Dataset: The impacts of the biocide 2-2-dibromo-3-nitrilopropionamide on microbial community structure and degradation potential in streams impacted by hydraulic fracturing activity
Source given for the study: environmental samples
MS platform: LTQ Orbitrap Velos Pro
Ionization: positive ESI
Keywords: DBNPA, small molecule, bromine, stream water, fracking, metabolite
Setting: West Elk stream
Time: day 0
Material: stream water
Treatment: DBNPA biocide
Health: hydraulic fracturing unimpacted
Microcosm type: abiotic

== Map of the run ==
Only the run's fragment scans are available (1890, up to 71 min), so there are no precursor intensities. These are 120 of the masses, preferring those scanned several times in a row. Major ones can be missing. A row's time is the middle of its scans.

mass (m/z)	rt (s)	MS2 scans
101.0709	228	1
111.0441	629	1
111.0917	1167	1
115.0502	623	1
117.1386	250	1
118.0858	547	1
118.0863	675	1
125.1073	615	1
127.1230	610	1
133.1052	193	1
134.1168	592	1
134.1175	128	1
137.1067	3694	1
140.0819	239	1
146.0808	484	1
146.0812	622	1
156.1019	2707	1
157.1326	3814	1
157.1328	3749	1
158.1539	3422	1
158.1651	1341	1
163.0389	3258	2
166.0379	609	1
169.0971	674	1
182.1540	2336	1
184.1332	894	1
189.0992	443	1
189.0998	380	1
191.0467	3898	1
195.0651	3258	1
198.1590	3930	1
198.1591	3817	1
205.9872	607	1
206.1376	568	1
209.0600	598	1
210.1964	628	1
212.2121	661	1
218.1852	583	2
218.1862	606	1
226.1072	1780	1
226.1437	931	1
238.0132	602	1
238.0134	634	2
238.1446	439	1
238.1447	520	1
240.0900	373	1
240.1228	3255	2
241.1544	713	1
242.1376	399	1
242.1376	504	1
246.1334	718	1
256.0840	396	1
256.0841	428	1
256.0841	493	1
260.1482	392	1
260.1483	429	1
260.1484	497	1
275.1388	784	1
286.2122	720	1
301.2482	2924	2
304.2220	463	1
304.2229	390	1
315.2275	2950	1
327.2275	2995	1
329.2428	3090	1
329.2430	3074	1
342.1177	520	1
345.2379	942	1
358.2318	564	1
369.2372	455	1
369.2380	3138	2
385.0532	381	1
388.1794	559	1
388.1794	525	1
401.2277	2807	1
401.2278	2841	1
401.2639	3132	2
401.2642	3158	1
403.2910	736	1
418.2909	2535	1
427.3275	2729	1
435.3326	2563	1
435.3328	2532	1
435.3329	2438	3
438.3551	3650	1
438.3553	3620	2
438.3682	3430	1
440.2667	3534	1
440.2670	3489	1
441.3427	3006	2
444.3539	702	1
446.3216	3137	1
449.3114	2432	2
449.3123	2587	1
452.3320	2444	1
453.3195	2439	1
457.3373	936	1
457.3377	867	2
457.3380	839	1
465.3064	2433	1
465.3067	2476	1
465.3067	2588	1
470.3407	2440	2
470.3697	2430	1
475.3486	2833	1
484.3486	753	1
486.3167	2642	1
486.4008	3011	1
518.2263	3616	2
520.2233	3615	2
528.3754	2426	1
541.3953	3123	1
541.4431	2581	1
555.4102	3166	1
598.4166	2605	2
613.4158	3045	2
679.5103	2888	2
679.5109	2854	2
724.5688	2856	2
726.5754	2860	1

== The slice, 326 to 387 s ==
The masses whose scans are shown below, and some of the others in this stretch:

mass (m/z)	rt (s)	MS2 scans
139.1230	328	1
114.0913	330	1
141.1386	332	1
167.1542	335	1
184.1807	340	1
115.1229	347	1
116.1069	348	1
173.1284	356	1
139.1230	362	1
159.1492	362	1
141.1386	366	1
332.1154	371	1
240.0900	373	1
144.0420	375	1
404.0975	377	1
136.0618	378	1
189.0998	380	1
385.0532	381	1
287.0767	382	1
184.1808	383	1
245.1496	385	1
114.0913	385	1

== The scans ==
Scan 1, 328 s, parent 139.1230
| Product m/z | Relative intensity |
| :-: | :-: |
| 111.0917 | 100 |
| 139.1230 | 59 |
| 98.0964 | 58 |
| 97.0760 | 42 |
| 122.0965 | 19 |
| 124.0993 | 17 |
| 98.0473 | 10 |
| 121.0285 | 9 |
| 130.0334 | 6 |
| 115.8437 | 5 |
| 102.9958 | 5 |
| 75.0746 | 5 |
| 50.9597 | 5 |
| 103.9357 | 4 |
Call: Ion formula C8H15N2+; adduct and structure open. Estimated probability 1.00.
Fragment ions:
- 97.0760 C5H9N2+
- 98.0964 C6H12N+
- 111.0917 C6H11N2+
- 122.0965 C8H12N+
- 139.1230 C8H15N2+ precursor

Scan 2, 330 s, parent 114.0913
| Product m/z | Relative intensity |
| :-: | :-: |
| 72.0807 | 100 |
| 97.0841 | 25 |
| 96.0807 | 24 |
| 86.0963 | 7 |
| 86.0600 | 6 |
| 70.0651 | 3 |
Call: Ion C6H12NO+, likely [M+H]+ of C6H11NO; structure open. Estimated probability 0.97.
Fragment ions:
- 72.0807 C4H10N+
- 86.0600 C4H8NO+
- 86.0963 C5H12N+
- 96.0807 C6H10N+

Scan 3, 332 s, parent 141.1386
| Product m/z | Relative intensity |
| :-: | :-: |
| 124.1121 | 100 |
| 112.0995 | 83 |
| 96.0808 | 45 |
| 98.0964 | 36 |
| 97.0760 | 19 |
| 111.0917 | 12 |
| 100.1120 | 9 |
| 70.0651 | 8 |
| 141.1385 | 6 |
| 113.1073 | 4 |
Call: Ion C8H17N2+, likely [M+H]+ of C8H16N2; structure open. Estimated probability 0.98.
Fragment ions:
- 70.0651 C4H8N+
- 96.0808 C6H10N+
- 97.0760 C5H9N2+
- 98.0964 C6H12N+
- 100.1120 C6H14N+
- 111.0917 C6H11N2+
- 124.1121 C8H14N+
- 141.1385 C8H17N2+ precursor

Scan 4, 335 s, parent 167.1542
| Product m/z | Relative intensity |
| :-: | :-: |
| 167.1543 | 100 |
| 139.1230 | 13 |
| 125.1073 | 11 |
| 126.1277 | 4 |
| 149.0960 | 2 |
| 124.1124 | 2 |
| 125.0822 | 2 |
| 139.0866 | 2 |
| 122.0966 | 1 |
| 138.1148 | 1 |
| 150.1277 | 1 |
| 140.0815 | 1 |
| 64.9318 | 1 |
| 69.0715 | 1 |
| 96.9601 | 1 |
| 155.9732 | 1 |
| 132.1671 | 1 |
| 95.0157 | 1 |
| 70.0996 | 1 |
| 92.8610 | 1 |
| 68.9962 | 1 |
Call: Ion formula C10H19N2+; adduct and structure open. Estimated probability 1.00.
Fragment ions:
- 122.0966 C8H12N+
- 124.1124 C8H14N+
- 125.1073 C7H13N2+
- 126.1277 C8H16N+
- 139.1230 C8H15N2+
- 150.1277 C10H16N+
- 167.1543 C10H19N2+ precursor

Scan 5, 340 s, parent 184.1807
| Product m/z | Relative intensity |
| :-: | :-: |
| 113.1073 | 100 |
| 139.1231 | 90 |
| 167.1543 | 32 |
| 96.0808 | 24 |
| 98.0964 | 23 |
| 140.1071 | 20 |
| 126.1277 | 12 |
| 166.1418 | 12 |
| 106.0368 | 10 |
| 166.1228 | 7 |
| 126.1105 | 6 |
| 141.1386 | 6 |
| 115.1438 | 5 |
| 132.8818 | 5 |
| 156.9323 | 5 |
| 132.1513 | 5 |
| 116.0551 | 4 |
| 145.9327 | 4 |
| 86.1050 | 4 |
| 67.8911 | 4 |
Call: Ion formula C10H22N3+; adduct and structure open. Estimated probability 1.00.
Fragment ions:
- 96.0808 C6H10N+
- 98.0964 C6H12N+
- 113.1073 C6H13N2+
- 126.1277 C8H16N+
- 139.1231 C8H15N2+
- 141.1386 C8H17N2+
- 167.1543 C10H19N2+

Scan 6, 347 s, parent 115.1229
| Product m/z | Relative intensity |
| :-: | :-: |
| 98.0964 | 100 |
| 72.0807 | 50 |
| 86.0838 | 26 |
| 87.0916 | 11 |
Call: Ion C6H15N2+, likely [M+H]+ of C6H14N2; structure open. Estimated probability 0.97.
Fragment ions:
- 72.0807 C4H10N+
- 87.0916 C4H11N2+
- 98.0964 C6H12N+

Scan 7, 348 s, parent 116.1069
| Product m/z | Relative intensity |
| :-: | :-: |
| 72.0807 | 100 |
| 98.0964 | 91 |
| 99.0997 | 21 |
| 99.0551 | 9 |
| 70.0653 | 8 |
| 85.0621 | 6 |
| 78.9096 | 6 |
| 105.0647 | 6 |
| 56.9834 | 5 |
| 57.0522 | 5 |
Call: Ion formula C6H14NO+; adduct and structure open. Estimated probability 1.00.
Fragment ions:
- 70.0653 C4H8N+
- 72.0807 C4H10N+
- 98.0964 C6H12N+

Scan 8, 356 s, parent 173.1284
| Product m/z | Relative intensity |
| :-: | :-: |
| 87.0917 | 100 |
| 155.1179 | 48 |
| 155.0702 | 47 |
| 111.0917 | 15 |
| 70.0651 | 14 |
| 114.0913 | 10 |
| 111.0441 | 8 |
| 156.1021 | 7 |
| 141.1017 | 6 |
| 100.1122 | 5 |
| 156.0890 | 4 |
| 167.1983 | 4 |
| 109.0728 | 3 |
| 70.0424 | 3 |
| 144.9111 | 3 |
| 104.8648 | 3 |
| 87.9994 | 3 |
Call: Ion C8H17N2O2+, likely [M+H]+ of C8H16N2O2; structure open. Estimated probability 0.92.
Fragment ions:
- 70.0651 C4H8N+
- 87.0917 C4H11N2+
- 100.1122 C6H14N+
- 111.0917 C6H11N2+
- 114.0913 C6H12NO+
- 141.1017 C7H13N2O+
- 155.1179 C8H15N2O+
- 156.1021 C8H14NO2+

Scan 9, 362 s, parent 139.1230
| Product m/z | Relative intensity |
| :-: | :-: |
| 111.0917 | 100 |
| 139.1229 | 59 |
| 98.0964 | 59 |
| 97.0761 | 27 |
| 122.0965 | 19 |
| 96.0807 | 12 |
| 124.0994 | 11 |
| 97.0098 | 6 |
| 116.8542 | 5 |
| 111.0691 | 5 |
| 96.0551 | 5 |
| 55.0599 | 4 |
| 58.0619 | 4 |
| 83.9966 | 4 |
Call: Ion formula C8H15N2+; adduct and structure open. Estimated probability 1.00.
Fragment ions:
- 96.0807 C6H10N+
- 97.0761 C5H9N2+
- 98.0964 C6H12N+
- 111.0917 C6H11N2+
- 122.0965 C8H12N+
- 139.1229 C8H15N2+ precursor

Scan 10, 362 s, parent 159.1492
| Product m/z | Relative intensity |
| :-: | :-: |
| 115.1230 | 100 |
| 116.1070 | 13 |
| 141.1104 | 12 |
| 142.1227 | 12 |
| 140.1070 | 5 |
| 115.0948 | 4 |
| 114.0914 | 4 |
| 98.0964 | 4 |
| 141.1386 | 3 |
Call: Ion C8H19N2O+, likely [M+H]+ of C8H18N2O; structure open. Estimated probability 0.97.
Fragment ions:
- 115.1230 C6H15N2+
- 116.1070 C6H14NO+
- 142.1227 C8H16NO+

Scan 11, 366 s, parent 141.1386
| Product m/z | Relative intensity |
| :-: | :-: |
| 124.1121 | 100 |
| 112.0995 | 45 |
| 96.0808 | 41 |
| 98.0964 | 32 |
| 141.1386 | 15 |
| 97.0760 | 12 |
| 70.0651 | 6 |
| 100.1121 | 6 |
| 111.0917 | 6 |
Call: Ion C8H17N2+, likely [M+H]+ of C8H16N2; structure open. Estimated probability 0.98.
Fragment ions:
- 70.0651 C4H8N+
- 96.0808 C6H10N+
- 97.0760 C5H9N2+
- 98.0964 C6H12N+
- 100.1121 C6H14N+
- 111.0917 C6H11N2+
- 124.1121 C8H14N+
- 141.1386 C8H17N2+ precursor

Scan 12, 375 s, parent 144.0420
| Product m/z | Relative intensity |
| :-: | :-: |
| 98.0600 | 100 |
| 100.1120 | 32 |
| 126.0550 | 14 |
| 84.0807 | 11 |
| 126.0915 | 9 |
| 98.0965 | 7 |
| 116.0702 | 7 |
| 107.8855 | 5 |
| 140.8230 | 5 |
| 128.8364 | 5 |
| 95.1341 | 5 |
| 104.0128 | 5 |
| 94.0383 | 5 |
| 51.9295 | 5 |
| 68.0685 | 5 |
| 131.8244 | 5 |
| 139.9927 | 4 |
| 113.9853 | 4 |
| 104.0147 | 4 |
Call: No formula scored well. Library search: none.

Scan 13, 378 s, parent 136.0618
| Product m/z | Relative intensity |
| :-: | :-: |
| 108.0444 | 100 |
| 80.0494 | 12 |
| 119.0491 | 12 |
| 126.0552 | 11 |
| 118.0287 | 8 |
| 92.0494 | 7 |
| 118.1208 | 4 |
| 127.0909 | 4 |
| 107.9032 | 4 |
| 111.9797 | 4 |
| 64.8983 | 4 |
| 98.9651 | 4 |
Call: Tentative composition C5H6N5+. This spectrum alone may not be enough to confirm it.

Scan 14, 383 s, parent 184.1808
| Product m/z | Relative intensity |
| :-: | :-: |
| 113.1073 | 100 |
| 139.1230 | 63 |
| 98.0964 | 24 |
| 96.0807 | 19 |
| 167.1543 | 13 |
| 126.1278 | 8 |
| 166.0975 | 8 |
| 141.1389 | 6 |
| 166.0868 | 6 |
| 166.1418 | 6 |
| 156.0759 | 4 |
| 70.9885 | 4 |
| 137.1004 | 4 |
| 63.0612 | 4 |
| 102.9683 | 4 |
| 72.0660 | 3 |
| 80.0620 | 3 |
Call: Ion formula C10H22N3+; adduct and structure open. Estimated probability 1.00.
Fragment ions:
- 96.0807 C6H10N+
- 98.0964 C6H12N+
- 113.1073 C6H13N2+
- 126.1278 C8H16N+
- 139.1230 C8H15N2+
- 141.1389 C8H17N2+
- 167.1543 C10H19N2+

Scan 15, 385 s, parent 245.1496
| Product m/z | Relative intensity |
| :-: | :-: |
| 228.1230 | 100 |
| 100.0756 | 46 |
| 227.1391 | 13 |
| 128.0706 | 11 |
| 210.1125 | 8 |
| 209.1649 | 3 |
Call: Ion formula C11H21N2O4+; adduct and structure open. Estimated probability 0.92.
Fragment ions:
- 100.0756 C5H10NO+
- 128.0706 C6H10NO2+
- 210.1125 C11H16NO3+
- 227.1391 C11H19N2O3+
- 228.1230 C11H18NO4+

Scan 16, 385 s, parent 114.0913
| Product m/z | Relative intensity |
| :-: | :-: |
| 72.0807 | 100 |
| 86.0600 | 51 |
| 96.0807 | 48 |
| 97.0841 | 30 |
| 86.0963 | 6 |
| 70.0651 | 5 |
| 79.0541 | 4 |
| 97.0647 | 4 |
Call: Ion formula C6H12NO+; adduct and structure open. Estimated probability 1.00.
Fragment ions:
- 70.0651 C4H8N+
- 72.0807 C4H10N+
- 79.0541 C6H7+
- 86.0600 C4H8NO+
- 86.0963 C5H12N+
- 96.0807 C6H10N+
- 97.0647 C6H9O+

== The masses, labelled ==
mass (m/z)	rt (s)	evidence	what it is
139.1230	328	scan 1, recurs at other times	C8H15N2+ (perhaps background, or a peak's tail)
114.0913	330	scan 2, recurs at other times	probably C6H11NO [M+H]+ (perhaps background, or a peak's tail)
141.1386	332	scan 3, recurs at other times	probably C8H16N2 [M+H]+ (perhaps background, or a peak's tail)
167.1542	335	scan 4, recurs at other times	C10H19N2+ (perhaps background, or a peak's tail)
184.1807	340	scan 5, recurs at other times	C10H22N3+ (perhaps background, or a peak's tail)
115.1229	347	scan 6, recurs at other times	probably C6H14N2 [M+H]+ (perhaps background, or a peak's tail)
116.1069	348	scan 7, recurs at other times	C6H14NO+ (perhaps background, or a peak's tail)
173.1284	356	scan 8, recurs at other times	probably C8H16N2O2 [M+H]+ (perhaps background, or a peak's tail)
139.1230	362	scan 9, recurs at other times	C8H15N2+ (perhaps background, or a peak's tail)
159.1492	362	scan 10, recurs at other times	probably C8H18N2O [M+H]+ (perhaps background, or a peak's tail)
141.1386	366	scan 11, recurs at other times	probably C8H16N2 [M+H]+ (perhaps background, or a peak's tail)
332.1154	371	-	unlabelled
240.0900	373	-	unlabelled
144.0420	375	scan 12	unlabelled
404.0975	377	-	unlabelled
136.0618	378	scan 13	tentatively C5H6N5+
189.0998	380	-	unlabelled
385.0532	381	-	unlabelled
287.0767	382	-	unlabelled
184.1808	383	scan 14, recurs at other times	C10H22N3+ (perhaps background, or a peak's tail)
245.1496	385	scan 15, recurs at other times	C11H21N2O4+ (perhaps background, or a peak's tail)
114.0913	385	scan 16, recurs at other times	C6H12NO+ (perhaps background, or a peak's tail)